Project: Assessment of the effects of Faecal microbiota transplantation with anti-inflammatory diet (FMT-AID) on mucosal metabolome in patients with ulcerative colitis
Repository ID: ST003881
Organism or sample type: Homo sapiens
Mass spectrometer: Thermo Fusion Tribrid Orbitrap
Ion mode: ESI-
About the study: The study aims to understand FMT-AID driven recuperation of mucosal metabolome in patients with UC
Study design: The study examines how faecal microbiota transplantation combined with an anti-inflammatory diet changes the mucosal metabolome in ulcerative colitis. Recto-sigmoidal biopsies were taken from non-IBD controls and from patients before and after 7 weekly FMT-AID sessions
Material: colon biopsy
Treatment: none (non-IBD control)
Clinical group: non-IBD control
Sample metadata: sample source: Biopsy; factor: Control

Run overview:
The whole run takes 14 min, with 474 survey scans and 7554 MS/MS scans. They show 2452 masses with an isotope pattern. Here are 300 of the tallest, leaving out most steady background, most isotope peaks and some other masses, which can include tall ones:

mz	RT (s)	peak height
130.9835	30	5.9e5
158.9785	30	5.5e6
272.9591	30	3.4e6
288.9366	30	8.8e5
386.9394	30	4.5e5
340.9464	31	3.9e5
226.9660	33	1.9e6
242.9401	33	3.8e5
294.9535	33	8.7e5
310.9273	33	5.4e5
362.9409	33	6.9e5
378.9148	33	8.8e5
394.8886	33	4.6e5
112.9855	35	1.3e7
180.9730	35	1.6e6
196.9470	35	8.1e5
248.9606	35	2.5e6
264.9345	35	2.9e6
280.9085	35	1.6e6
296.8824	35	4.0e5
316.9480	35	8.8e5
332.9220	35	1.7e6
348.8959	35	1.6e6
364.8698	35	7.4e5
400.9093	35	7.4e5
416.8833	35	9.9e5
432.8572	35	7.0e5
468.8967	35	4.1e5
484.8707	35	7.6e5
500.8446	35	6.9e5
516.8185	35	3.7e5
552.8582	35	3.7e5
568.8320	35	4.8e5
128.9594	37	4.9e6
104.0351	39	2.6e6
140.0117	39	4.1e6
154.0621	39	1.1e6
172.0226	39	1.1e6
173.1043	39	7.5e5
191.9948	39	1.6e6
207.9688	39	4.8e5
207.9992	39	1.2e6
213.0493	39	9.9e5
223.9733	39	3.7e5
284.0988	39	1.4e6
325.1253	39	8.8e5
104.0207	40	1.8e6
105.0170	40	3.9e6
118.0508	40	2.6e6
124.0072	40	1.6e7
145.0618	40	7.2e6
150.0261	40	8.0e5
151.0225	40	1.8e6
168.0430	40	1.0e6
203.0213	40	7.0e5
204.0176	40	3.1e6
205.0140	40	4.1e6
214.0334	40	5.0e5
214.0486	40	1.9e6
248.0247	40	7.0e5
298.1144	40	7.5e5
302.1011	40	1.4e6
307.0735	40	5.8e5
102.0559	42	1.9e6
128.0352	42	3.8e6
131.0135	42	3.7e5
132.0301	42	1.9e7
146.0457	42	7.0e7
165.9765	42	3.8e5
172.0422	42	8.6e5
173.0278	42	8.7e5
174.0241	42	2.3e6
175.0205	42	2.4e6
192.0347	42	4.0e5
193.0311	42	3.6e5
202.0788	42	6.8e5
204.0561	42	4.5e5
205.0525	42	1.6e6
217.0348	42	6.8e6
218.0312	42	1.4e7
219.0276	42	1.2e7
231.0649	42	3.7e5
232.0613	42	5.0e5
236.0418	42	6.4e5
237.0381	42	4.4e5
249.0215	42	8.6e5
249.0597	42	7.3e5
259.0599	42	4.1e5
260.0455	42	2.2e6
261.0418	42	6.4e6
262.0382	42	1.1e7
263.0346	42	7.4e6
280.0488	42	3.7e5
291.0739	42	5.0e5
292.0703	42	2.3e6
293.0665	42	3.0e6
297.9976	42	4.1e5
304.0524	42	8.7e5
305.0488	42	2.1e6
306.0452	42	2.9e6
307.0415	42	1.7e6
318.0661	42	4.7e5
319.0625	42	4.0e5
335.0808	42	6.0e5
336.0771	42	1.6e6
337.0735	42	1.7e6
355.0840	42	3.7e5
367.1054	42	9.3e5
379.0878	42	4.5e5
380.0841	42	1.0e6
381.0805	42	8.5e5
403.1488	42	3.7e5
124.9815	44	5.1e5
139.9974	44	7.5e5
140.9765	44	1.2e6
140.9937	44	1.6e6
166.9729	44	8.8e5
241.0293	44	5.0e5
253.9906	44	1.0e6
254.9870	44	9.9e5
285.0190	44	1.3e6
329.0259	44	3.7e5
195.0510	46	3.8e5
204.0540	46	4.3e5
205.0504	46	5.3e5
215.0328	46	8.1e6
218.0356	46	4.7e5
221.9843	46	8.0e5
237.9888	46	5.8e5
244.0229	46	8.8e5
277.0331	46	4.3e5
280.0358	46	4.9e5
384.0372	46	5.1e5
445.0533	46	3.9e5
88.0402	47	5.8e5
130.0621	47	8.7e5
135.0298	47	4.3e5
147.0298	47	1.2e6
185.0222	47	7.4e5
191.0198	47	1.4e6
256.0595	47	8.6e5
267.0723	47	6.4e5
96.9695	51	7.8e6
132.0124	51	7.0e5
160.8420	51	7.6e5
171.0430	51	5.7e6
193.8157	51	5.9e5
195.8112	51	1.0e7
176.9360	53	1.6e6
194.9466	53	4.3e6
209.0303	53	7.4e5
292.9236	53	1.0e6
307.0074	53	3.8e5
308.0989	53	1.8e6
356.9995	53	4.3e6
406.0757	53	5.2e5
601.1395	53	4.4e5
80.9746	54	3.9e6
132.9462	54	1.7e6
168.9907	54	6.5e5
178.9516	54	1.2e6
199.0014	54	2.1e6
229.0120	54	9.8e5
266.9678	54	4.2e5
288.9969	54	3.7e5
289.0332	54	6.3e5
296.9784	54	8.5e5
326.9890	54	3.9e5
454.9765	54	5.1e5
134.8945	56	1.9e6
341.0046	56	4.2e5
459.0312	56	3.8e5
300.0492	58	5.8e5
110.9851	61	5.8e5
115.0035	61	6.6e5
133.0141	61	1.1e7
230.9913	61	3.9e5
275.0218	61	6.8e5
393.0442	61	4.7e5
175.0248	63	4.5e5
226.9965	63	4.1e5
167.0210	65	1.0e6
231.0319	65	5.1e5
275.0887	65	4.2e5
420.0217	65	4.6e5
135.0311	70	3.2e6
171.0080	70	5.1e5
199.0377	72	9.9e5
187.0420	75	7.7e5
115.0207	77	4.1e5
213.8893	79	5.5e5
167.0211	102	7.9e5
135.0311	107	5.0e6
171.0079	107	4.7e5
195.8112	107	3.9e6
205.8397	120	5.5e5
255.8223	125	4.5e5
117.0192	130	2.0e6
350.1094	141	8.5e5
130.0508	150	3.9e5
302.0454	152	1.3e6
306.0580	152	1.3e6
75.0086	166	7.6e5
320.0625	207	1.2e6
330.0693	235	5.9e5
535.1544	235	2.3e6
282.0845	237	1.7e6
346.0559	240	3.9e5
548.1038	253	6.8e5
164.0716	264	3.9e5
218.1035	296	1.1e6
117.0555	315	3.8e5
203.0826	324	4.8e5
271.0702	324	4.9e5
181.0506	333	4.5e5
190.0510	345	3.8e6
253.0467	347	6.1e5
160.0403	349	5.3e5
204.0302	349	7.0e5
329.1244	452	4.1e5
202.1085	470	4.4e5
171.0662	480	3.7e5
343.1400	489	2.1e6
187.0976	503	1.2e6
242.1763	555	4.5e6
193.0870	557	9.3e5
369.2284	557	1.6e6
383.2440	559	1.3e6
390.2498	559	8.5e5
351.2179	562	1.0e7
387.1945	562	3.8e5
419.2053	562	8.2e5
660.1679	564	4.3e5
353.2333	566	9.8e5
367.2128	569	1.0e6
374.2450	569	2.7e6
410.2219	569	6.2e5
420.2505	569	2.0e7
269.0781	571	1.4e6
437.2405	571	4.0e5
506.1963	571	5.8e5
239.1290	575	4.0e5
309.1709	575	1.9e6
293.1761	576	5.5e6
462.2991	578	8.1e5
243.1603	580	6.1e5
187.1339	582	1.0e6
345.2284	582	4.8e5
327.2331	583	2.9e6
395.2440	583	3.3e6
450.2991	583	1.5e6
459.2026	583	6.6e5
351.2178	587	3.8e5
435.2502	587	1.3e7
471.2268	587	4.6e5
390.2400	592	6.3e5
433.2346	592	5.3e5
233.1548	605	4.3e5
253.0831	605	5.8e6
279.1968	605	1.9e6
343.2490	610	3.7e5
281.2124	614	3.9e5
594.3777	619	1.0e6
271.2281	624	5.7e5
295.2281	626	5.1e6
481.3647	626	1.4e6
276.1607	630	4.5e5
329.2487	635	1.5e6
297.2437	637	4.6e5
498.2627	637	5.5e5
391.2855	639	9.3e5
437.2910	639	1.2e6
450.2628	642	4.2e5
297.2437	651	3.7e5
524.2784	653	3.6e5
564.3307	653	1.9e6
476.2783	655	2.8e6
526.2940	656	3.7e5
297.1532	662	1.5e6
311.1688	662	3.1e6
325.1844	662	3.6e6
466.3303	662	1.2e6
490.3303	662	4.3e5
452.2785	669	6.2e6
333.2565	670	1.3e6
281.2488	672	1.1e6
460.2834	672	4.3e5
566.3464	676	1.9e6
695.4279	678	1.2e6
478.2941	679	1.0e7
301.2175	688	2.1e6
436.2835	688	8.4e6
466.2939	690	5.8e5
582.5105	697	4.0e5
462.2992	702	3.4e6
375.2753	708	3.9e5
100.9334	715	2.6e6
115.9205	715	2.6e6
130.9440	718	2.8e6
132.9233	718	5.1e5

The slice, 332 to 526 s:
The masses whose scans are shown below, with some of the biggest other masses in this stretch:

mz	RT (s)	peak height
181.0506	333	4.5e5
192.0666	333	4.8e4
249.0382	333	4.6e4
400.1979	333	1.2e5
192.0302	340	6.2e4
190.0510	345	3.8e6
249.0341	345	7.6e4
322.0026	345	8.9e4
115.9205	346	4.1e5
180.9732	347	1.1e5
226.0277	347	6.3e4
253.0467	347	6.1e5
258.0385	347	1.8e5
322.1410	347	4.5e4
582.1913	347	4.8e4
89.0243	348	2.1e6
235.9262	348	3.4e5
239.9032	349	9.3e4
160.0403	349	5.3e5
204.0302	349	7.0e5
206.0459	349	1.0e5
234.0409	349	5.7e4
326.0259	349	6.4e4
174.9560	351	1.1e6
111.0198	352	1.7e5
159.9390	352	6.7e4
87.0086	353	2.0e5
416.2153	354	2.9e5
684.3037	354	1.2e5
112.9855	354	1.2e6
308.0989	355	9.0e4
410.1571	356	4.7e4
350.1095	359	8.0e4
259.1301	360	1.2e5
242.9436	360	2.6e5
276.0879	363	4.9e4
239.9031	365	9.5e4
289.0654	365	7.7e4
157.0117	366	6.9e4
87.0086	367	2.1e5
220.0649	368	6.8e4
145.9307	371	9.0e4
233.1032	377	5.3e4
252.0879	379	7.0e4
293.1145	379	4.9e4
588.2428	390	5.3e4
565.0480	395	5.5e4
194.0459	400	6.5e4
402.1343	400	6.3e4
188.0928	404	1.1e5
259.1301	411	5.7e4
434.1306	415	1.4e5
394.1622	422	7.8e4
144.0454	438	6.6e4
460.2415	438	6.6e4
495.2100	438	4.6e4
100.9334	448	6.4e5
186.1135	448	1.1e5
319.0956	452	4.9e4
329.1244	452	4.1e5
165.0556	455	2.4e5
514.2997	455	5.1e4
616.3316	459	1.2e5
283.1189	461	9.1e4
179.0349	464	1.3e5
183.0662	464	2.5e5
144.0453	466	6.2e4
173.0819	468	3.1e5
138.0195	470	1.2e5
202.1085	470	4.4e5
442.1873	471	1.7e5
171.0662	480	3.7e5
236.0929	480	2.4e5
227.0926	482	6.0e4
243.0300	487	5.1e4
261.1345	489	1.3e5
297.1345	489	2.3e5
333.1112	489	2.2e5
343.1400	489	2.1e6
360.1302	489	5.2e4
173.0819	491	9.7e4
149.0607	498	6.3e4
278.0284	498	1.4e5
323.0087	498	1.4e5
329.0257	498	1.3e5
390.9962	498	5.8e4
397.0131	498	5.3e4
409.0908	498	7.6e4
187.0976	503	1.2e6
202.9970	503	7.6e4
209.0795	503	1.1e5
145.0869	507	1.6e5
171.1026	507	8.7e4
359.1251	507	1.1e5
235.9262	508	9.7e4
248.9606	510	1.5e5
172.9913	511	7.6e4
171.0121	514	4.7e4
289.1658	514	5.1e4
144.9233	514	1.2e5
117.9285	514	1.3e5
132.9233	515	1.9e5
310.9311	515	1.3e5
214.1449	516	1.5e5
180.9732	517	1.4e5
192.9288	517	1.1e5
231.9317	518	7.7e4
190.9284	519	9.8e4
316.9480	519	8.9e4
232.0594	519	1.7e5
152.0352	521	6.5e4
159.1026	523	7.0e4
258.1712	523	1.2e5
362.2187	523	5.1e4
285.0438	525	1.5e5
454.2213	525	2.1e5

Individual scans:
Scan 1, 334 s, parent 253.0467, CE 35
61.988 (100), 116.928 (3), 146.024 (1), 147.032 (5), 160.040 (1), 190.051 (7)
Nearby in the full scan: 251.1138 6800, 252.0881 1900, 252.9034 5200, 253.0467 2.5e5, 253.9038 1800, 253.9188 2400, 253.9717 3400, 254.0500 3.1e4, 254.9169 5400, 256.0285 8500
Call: Composition C10H9N2O6-; not identified further.

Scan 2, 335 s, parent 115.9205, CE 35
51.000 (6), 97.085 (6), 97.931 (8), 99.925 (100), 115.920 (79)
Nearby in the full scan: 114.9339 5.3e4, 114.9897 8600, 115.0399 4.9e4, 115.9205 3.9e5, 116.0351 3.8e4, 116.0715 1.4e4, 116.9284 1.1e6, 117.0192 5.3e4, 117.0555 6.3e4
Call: Reads as inorganic or metal-containing ion.

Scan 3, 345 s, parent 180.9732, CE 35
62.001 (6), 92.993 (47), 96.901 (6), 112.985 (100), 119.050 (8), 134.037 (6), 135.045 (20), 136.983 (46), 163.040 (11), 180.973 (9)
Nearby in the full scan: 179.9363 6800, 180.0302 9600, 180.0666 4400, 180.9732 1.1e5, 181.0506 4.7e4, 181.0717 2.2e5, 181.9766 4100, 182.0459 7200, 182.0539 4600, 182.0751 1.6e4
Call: Likely Trifluoroacetic acid, O=C(O)C(F)(F)F (C2HF3O2, [M-H+HCOONa]-). This ion alone may not settle the call. The spectrum may be mixed.
Assigned peaks: m/z 180.973 C3HF3NaO4- precursor | m/z 136.983 C2HF3NaO2- loss of CO2 | m/z 112.985 C2F3O2- loss of CHNaO2

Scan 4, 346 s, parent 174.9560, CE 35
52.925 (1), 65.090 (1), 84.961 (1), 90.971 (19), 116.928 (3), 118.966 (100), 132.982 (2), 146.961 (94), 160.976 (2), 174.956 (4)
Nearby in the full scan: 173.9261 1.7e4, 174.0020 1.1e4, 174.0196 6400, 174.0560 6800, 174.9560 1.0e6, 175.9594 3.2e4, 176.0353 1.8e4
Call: Likely calcium adduct ion: CaC3H3O6-.

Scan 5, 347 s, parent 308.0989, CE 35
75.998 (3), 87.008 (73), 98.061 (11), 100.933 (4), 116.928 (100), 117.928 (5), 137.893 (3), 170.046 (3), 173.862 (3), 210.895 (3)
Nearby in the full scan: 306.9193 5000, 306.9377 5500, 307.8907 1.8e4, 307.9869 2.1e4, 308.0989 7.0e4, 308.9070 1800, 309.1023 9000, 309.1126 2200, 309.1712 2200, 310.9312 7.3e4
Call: Composition C11H18NO9-; not identified further. This scan alone may not settle the call. Much of the strong signal is not assigned to this ion.

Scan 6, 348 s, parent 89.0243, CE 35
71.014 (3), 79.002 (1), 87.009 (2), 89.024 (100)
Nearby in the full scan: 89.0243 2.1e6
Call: Composition C3H5O3-; not identified further.
Assigned peaks: m/z 89.024 C3H5O3- precursor | m/z 71.014 C3H3O2- loss of H2O
Ranked candidates for C3H6O3 [M-H]-: Lactic acid, CC(O)C(=O)O: 0.30 | Dihydroxyacetone, O=C(CO)CO: 0.04 | 1,1-dihydroxypropan-2-one, CC(=O)C(O)O: 0.04 | none of these: 0.62

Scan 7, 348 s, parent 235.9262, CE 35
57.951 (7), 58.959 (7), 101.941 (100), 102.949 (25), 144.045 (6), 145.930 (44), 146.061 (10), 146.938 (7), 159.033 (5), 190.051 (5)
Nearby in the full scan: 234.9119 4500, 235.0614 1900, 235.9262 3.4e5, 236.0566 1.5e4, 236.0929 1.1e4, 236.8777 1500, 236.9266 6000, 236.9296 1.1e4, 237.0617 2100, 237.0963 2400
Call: Reads as inorganic or metal-containing ion.

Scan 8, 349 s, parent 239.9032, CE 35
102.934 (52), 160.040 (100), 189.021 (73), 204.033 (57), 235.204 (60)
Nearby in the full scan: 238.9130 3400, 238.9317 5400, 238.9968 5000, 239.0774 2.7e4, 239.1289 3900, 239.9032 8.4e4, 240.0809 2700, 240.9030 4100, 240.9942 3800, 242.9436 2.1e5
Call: Likely iron adduct ion: FeC3H4O7S-. This scan alone may not settle the call.

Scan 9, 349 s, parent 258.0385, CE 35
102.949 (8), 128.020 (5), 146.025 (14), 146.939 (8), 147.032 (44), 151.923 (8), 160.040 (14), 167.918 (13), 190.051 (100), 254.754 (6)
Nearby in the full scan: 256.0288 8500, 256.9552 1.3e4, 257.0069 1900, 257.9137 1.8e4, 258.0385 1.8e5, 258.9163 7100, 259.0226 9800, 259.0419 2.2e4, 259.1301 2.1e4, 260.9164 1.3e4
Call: Likely formula C10H9NO3 ([M-H+HCOONa]-, ion C11H9NNaO5-). This ion alone may not settle the call.
Assigned peaks: m/z 190.051 C10H8NO3- loss of CHNaO2 | m/z 160.040 C9H6NO2- loss of C2H3NaO3 | m/z 147.032 C8H5NO2-•

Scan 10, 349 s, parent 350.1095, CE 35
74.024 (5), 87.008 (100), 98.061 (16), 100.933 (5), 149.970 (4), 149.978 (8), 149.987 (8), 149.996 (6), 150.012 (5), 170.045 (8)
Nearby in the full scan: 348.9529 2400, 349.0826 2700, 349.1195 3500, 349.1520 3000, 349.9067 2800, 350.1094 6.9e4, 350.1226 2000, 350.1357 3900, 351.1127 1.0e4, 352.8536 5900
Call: Likely formula C13H21NO10 ([M-H]-, ion C13H20NO10-). Likely class: Organooxygen compounds.
Assigned peaks: m/z 170.045 C7H8NO4- loss of C6H12O6 | m/z 98.061 C5H8NO- | m/z 87.008 C3H3O3- | m/z 74.024 C2H4NO2-
Ranked candidates for C13H21NO10 [M-H]-: N-Acetyl-9-O-acetylneuraminic acid, CC(=O)NC1C(O)CC(O)(C(=O)O)OC1C(O)C(O)COC(C)=O: 0.49 | 7-O-Acetyl-N-acetylneuraminic acid, CC(=O)NC1C(O)CC(O)(C(=O)O)OC1C(OC(C)=O)C(O)CO: 0.14 | CC(=O)NC1C(O)CC(O)(C(=O)O)OC1C(O)C(CO)OC(C)=O: 0.05 | CC(=O)NC1C(OC(C)=O)CC(O)(C(=O)O)OC1C(O)C(O)CO: 0.04 | none of these: 0.28

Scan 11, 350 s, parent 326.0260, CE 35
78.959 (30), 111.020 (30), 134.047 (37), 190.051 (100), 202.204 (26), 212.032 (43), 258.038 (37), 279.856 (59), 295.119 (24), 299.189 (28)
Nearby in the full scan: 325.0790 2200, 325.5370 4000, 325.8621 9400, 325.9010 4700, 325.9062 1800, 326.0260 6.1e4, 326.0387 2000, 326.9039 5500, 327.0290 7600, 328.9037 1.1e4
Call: No confident match or formula.

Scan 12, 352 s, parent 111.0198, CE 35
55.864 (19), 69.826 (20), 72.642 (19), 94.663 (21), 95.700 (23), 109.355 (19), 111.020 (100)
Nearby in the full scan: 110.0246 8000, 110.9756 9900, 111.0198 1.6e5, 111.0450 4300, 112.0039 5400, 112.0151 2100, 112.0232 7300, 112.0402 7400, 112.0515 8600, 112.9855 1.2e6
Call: Tentative composition C4H3N2O2-. This scan alone may not settle the call.

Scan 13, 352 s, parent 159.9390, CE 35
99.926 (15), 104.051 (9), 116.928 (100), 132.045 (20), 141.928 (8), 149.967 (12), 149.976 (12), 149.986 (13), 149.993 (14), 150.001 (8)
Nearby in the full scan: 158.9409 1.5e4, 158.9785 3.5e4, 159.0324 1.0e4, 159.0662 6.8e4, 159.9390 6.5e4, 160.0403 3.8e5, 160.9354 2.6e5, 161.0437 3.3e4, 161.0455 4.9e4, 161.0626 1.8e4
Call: Reads as inorganic or metal-containing ion. The spectrum may be mixed.

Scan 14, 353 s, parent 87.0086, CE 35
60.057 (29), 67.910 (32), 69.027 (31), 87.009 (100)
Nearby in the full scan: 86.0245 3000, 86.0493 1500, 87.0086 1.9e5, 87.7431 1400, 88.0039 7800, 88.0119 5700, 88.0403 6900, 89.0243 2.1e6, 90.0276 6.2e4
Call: Composition C3H3O3-; not identified further. May be an in-source fragment.

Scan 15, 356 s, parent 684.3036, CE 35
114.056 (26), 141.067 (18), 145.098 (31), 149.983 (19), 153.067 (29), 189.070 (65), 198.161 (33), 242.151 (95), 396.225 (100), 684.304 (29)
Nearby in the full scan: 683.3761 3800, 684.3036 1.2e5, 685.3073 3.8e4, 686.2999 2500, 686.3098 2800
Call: Likely formula C29H47N7O10S ([M-H]-, ion C29H46N7O10S-).
Assigned peaks: m/z 684.304 C29H46N7O10S- precursor | m/z 396.225 C18H30N5O5- | m/z 242.151 C11H20N3O3- | m/z 198.161 C10H20N3O- | m/z 153.067 C7H9N2O2- | m/z 145.098 C6H13N2O2- | m/z 141.067 C6H9N2O2- | m/z 114.056 C5H8NO2-
Ranked candidates for C29H47N7O10S [M-H]-: CSCCC(NC(C)=O)C(=O)NC(CC(=O)O)C(=O)N1CCCC1C(=O)NCC(=O)N1CCCC1C(=O)NC(CCCCN)C(=O)O (in silico): 0.19 | none of these: 0.81

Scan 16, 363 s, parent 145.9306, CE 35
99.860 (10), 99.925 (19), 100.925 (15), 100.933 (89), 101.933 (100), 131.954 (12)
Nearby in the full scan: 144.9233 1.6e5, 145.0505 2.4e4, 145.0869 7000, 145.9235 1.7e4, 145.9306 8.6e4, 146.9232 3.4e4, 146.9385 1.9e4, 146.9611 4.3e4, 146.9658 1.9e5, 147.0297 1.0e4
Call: Reads as inorganic or metal-containing ion.

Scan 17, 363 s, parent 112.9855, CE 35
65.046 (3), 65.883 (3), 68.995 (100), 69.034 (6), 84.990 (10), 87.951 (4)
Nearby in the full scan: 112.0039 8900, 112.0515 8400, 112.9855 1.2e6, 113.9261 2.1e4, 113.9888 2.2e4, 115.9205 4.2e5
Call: Likely Trifluoroacetic acid, O=C(O)C(F)(F)F (C2HF3O2, [M-H]-).
Assigned peaks: m/z 84.990 CF3O- loss of CO | m/z 68.995 CF3- loss of CO2
Ranked candidates for C2HF3O2 [M-H]-: Trifluoroacetic acid, O=C(O)C(F)(F)F: 0.81 | none of these: 0.19

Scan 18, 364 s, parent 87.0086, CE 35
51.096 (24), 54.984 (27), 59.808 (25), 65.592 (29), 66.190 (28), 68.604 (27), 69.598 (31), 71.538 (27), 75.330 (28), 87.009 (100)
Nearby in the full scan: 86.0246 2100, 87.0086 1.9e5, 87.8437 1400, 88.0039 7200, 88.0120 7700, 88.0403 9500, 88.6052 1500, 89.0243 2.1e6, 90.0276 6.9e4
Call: Composition C3H3O3-; not identified further. May be an in-source fragment. Much of the strong signal is not assigned to this ion.

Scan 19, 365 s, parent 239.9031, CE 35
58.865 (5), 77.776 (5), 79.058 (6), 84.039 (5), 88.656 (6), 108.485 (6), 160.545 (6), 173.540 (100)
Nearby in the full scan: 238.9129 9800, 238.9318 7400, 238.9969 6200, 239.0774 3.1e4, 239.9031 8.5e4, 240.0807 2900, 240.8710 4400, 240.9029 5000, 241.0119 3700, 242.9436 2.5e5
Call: Likely iron adduct ion: FeC3H4O7S-. This scan alone may not settle the call.

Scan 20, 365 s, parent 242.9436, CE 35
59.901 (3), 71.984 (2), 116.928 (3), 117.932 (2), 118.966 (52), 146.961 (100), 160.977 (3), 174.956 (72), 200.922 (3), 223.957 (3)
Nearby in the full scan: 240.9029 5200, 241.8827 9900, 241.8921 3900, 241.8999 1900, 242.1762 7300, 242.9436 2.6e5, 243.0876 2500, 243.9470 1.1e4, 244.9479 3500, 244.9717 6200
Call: Reads as inorganic or metal-containing ion. This scan alone may not settle the call.

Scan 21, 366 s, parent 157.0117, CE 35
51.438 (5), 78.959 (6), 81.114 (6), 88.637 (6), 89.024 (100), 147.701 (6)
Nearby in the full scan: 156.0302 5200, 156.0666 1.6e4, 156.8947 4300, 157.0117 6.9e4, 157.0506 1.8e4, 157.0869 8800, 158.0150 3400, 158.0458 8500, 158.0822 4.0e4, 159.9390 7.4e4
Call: Tentative composition C4H6NaO5-. This ion alone may not settle the call.
Assigned peaks: m/z 89.024 C3H5O3- loss of CHNaO2

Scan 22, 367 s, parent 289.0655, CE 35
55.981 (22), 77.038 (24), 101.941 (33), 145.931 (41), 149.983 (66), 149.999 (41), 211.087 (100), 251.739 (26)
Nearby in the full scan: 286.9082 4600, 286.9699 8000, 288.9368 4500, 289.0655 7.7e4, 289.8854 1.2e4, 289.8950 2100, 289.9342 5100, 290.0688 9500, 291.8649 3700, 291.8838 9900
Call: Tentative composition C14H13N2O3S-. This scan alone may not settle the call. Much of the strong signal is not assigned to this ion.

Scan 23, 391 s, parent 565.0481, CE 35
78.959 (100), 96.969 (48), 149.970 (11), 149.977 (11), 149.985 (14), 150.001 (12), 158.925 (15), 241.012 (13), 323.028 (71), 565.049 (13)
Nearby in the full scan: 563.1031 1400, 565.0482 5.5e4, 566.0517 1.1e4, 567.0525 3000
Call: Tentatively Uridine diphosphate glucose, O=c1nc(O)ccn1C1OC(COP(=O)(O)OP(=O)(O)OC2OC(CO)C(O)C(O)C2O)C(O)C1O or a related isomer (C15H24N2O17P2, [M-H]-).
Assigned peaks: m/z 565.049 C15H23N2O17P2- precursor | m/z 323.028 C9H12N2O9P- | m/z 241.012 C6H10O8P- | m/z 96.969 H2O4P- | m/z 78.959 O3P-

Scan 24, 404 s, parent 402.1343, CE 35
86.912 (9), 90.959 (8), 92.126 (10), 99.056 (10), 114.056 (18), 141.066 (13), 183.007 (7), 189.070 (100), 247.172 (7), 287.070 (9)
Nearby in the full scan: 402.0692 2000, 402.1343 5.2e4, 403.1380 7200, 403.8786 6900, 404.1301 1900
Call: Likely formula C16H25N3O7S ([M-H]-, ion C16H24N3O7S-). Likely class: Carboxylic acids and derivatives.
Assigned peaks: m/z 287.070 C11H15N2O5S- loss of C5H9NO2 | m/z 183.007 C3H7N2O5S- | m/z 141.066 C6H9N2O2- | m/z 114.056 C5H8NO2- | m/z 99.056 C4H7N2O-
Ranked candidates for C16H25N3O7S [M-H]-: CSCCC(NC(C)=O)C(=O)NC(CC(=O)O)C(=O)N1CCCC1C(=O)O (in silico): 0.23 | none of these: 0.77

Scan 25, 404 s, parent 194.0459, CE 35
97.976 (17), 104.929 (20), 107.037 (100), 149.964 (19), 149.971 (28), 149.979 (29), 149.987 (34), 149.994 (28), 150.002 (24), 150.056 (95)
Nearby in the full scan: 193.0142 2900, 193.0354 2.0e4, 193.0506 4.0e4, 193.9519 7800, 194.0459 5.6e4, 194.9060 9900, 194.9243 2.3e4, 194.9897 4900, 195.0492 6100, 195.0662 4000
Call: Composition C9H8NO4-; not identified further. This scan alone may not settle the call.

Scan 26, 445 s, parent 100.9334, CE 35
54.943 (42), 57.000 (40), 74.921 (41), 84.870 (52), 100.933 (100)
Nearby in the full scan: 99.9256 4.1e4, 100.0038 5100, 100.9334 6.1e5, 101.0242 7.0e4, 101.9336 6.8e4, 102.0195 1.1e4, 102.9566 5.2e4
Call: Reads as inorganic or metal-containing ion.

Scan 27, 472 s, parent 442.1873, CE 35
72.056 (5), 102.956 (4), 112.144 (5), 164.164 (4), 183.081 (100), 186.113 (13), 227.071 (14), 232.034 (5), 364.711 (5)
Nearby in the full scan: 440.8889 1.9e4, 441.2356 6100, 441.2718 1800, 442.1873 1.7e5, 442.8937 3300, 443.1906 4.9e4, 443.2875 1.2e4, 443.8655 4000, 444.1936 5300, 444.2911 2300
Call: Composition C24H28NO7-; not identified further.
Assigned peaks: m/z 227.071 C14H11O3- | m/z 186.113 C9H16NO3- | m/z 183.081 C13H11O-

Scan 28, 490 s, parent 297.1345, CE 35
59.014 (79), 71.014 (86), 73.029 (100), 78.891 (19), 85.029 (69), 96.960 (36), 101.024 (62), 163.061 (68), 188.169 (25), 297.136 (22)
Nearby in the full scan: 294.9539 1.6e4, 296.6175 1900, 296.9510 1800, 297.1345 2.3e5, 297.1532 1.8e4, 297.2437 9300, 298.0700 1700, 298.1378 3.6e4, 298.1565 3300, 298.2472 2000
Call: Composition C15H21O6-; not identified further.
Assigned peaks: m/z 297.136 C15H21O6- precursor | m/z 163.061 C6H11O5- loss of C9H10O | m/z 101.024 C4H5O3- loss of C11H16O3 | m/z 85.029 C4H5O2- | m/z 73.029 C3H5O2- | m/z 71.014 C3H3O2- | m/z 59.014 C2H3O2-

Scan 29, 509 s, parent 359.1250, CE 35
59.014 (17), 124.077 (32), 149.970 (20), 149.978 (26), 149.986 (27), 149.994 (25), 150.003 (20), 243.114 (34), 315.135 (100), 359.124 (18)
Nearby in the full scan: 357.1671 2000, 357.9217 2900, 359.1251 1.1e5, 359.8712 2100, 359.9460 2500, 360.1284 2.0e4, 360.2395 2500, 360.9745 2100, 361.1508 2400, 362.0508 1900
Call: Tentative composition C18H19N2O6-.
Assigned peaks: m/z 359.124 C18H19N2O6- precursor | m/z 315.135 C17H19N2O4- loss of CO2 | m/z 243.114 C14H15N2O2- loss of C4H4O4 | m/z 150.003 C3H4NO6- | m/z 124.077 C7H10NO- | m/z 59.014 C2H3O2-

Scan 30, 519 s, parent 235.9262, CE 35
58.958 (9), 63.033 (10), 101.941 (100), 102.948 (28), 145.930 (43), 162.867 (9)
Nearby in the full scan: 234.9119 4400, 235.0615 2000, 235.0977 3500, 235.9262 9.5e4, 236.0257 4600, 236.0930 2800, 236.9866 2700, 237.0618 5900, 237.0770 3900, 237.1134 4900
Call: Reads as inorganic or metal-containing ion.

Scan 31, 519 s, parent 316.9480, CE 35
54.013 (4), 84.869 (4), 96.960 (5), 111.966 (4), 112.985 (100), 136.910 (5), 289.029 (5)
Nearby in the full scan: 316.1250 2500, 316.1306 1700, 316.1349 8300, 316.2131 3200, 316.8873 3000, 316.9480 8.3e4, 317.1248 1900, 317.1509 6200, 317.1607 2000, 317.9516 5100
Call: Reads as inorganic or metal-containing ion.

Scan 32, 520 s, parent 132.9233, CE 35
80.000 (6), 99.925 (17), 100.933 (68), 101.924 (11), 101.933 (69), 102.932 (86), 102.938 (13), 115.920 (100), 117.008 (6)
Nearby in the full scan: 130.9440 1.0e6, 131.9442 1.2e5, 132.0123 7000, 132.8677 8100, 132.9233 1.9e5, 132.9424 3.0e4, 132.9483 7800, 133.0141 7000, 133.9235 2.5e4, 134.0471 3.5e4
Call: Reads as inorganic or metal-containing ion.

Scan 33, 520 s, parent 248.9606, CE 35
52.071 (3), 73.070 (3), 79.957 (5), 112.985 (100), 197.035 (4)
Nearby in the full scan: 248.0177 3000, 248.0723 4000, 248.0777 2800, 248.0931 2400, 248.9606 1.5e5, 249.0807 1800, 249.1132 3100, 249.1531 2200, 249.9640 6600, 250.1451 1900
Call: Reads as inorganic or metal-containing ion.

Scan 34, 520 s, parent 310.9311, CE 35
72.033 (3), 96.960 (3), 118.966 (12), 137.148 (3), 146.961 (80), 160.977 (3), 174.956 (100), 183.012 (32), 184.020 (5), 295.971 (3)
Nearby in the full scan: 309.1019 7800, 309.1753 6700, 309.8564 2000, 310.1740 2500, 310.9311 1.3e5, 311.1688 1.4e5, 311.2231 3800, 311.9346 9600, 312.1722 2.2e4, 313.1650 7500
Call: Reads as inorganic or metal-containing ion. The spectrum may be mixed.

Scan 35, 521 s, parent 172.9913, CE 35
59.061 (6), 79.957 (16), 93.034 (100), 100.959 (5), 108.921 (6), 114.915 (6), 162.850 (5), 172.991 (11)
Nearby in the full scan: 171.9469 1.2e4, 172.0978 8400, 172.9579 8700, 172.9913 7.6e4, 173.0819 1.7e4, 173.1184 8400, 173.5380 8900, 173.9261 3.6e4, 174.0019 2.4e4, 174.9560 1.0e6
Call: Tentatively Phenylsulfate, O=S(=O)(O)Oc1ccccc1 (C6H6O4S, [M-H]-). Likely class: Organic sulfuric acids and derivatives.
Assigned peaks: m/z 172.991 C6H5O4S- precursor | m/z 93.034 C6H5O- loss of SO3
Ranked candidates for C6H6O4S [M-H]-: Phenylsulfate, O=S(=O)(O)Oc1ccccc1: 0.53 | O-phenolsulfonic acid, O=S(=O)(O)c1ccccc1O: 0.05 | none of these: 0.42

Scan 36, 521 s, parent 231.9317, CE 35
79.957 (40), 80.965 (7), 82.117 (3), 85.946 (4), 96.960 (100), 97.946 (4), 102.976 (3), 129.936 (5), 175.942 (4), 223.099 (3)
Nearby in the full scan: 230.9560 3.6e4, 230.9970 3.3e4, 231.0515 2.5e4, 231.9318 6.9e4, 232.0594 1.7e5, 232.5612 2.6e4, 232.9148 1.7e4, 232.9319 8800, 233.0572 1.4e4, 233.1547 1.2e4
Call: Reads as inorganic or metal-containing ion. The spectrum may be mixed.

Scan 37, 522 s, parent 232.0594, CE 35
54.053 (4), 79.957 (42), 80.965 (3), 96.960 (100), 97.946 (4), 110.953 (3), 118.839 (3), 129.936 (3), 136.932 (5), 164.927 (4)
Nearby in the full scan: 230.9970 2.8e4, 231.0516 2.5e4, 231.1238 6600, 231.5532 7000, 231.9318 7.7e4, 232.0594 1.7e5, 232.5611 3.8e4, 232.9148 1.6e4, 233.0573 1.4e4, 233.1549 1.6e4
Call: Reads as inorganic or metal-containing ion.

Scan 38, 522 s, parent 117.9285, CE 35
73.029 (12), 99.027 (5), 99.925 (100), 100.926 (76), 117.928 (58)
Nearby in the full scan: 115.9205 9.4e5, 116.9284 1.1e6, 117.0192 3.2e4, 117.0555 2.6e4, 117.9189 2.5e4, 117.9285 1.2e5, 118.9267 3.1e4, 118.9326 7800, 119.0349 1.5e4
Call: Reads as inorganic or metal-containing ion.

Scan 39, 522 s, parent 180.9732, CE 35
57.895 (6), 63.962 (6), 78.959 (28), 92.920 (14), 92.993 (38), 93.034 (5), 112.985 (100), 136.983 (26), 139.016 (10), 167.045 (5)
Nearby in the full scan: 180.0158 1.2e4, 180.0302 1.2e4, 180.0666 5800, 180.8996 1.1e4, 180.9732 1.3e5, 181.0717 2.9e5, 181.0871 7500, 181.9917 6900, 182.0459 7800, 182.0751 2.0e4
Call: Likely Trifluoroacetic acid, O=C(O)C(F)(F)F (C2HF3O2, [M-H+HCOONa]-). This ion alone may not settle the call. The spectrum may be mixed.
Assigned peaks: m/z 136.983 C2HF3NaO2- loss of CO2 | m/z 112.985 C2F3O2- loss of CHNaO2

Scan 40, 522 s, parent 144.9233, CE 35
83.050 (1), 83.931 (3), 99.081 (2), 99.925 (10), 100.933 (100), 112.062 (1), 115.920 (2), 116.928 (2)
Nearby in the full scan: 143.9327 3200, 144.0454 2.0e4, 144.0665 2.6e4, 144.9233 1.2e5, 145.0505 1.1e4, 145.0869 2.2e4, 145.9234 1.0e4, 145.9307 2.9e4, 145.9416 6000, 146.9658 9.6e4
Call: Reads as inorganic or metal-containing ion.

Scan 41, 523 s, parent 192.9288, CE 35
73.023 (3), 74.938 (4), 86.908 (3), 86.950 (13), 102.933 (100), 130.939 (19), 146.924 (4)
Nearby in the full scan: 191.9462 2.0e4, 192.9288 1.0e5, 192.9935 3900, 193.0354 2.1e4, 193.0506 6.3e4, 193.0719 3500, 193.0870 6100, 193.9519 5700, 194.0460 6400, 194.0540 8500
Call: Reads as inorganic or metal-containing ion.

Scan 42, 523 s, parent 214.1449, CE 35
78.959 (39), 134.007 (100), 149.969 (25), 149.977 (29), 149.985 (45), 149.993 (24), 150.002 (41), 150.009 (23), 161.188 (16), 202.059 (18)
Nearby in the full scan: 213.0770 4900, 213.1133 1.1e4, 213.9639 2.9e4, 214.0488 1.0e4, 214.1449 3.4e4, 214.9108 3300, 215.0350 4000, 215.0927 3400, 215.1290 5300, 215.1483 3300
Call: Composition C11H20NO3-; not identified further. This scan alone may not settle the call. Much of the strong signal is not assigned to this ion. The spectrum may be mixed.

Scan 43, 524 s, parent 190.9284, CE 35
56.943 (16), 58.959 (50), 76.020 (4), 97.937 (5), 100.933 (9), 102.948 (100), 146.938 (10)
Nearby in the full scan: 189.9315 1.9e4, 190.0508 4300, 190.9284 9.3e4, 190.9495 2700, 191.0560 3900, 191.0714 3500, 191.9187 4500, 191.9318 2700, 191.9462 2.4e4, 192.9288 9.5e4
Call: Reads as inorganic or metal-containing ion.

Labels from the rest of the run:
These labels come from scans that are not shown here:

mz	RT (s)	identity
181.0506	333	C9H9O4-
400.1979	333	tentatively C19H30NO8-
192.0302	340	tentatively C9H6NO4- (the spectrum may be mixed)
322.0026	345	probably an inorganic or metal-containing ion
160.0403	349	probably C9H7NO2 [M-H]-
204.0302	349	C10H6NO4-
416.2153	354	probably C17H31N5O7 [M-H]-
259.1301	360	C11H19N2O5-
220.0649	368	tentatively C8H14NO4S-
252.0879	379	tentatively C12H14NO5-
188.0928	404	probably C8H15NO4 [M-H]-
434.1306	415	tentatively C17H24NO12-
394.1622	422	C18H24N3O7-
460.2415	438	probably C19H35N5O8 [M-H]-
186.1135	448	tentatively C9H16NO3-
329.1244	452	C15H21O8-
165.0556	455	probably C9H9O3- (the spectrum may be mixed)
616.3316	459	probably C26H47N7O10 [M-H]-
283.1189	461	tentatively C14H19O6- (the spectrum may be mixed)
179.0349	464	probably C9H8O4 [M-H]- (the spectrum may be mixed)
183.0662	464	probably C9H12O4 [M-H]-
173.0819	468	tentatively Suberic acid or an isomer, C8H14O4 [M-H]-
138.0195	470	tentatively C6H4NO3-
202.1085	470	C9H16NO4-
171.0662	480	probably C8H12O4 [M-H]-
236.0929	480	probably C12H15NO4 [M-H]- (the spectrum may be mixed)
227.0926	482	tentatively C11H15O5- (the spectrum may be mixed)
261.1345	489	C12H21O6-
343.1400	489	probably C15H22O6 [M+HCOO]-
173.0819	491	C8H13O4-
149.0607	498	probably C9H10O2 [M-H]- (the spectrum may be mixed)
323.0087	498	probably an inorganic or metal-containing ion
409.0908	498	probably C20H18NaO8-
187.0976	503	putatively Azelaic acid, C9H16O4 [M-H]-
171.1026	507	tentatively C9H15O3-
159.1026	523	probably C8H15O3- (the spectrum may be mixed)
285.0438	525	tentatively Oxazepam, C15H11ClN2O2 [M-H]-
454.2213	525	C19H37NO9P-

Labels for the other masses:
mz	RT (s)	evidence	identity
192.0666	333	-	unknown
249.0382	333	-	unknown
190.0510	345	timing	probably [M-H]- of the molecule that gives 258.0385 (C10H9NO3)
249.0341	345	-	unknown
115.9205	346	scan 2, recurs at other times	probably an inorganic or metal-containing ion (perhaps background, or a peak's tail)
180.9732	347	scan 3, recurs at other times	likely Trifluoroacetic acid, C2HF3O2 [M-H+HCOONa]- (the spectrum may be mixed), usually a lab contaminant (perhaps background, or a peak's tail)
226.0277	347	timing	probably [M+Cl]- of the molecule that gives 258.0385 (C10H9NO3)
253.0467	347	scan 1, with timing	probably [M+NO3]- of the molecule that gives 258.0385 (C10H9NO3)
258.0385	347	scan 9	probably C10H9NO3 [M-H+HCOONa]-
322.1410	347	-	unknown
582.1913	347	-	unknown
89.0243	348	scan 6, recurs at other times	C3H5O3- (perhaps background, or a peak's tail)
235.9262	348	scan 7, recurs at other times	probably an inorganic or metal-containing ion (perhaps background, or a peak's tail)
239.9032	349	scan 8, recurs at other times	probably an iron adduct ion (perhaps background, or a peak's tail)
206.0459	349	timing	probably [M+HCOO]- of the molecule that gives 160.0403 (C9H7NO2)
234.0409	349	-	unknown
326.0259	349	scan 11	unknown
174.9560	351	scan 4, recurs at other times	probably a calcium adduct ion (perhaps background, or a peak's tail)
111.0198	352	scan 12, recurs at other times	tentatively C4H3N2O2- (perhaps background, or a peak's tail)
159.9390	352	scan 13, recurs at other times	probably an inorganic or metal-containing ion (perhaps background, or a peak's tail)
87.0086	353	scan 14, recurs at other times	probably C3H3O3- (perhaps background, or a peak's tail)
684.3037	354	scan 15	probably C29H47N7O10S [M-H]-
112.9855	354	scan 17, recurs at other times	likely Trifluoroacetic acid, C2HF3O2 [M-H]-, usually a lab contaminant (perhaps background, or a peak's tail)
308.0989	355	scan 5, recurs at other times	probably C11H18NO9- (the spectrum may be mixed) (perhaps background, or a peak's tail)
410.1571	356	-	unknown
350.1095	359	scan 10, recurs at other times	probably C13H21NO10 [M-H]- (perhaps background, or a peak's tail)
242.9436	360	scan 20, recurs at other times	probably an inorganic or metal-containing ion (perhaps background, or a peak's tail)
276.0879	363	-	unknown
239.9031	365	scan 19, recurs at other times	probably an iron adduct ion (perhaps background, or a peak's tail)
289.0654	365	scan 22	tentatively C14H13N2O3S- (the spectrum may be mixed)
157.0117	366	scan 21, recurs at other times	tentatively C4H6NaO5- (perhaps background, or a peak's tail)
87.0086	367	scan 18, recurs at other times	probably C3H3O3- (the spectrum may be mixed) (perhaps background, or a peak's tail)
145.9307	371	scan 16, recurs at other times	probably an inorganic or metal-containing ion (perhaps background, or a peak's tail)
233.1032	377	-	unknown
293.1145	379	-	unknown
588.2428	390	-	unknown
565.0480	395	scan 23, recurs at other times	tentatively Uridine diphosphate glucose or an isomer, C15H24N2O17P2 [M-H]- (perhaps background, or a peak's tail)
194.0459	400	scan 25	probably C9H8NO4-
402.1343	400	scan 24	probably C16H25N3O7S [M-H]-
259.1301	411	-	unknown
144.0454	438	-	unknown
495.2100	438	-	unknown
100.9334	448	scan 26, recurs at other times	probably an inorganic or metal-containing ion (perhaps background, or a peak's tail)
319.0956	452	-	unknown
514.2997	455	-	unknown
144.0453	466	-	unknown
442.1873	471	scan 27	C24H28NO7-
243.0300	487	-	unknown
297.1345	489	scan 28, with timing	probably [M-H]- of the molecule that gives 343.1400 (C15H22O6)
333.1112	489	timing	probably [M+Cl]- of the molecule that gives 343.1400 (C15H22O6)
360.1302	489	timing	probably [M+NO3]- of the molecule that gives 343.1400 (C15H22O6)
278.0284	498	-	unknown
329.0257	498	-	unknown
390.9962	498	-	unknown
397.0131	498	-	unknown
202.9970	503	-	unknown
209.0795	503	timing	probably [M+Na-2H]- of the molecule that gives 187.0976 (putatively Azelaic acid)
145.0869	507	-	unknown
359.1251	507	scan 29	tentatively C18H19N2O6-
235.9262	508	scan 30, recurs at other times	probably an inorganic or metal-containing ion (perhaps background, or a peak's tail)
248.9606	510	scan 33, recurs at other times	probably an inorganic or metal-containing ion (perhaps background, or a peak's tail)
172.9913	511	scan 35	tentatively Phenylsulfate, C6H6O4S [M-H]-
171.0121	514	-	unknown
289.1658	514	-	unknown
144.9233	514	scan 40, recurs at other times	probably an inorganic or metal-containing ion (perhaps background, or a peak's tail)
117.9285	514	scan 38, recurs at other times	probably an inorganic or metal-containing ion (perhaps background, or a peak's tail)
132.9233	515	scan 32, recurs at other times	probably an inorganic or metal-containing ion (perhaps background, or a peak's tail)
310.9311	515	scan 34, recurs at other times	probably an inorganic or metal-containing ion (perhaps background, or a peak's tail)
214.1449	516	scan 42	probably C11H20NO3- (the spectrum may be mixed)
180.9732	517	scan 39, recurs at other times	likely Trifluoroacetic acid, C2HF3O2 [M-H+HCOONa]- (the spectrum may be mixed), usually a lab contaminant (perhaps background, or a peak's tail)
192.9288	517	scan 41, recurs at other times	probably an inorganic or metal-containing ion (perhaps background, or a peak's tail)
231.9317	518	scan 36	probably an inorganic or metal-containing ion
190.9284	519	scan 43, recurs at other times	probably an inorganic or metal-containing ion (perhaps background, or a peak's tail)
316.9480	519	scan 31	probably an inorganic or metal-containing ion
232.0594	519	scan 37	probably an inorganic or metal-containing ion
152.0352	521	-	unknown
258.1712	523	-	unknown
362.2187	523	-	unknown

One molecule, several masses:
- At 347 s, 4 masses probably come from one molecule, C10H9NO3: 258.0385 [M-H+HCOONa]-, 190.0510 [M-H]-, 226.0277 [M+Cl]- and 253.0467 [M+NO3]-.
- At 349 s, 2 masses probably come from one molecule, C9H7NO2: 160.0403 [M-H]- and 206.0459 [M+HCOO]-.
- At 489 s, 4 masses probably come from one molecule, C15H22O6: 343.1400 [M+HCOO]-, 297.1345 [M-H]-, 333.1112 [M+Cl]- and 360.1302 [M+NO3]-.
- At 503 s, 2 masses probably come from one molecule, putatively Azelaic acid (C9H16O4): 187.0976 [M-H]- and 209.0795 [M+Na-2H]-.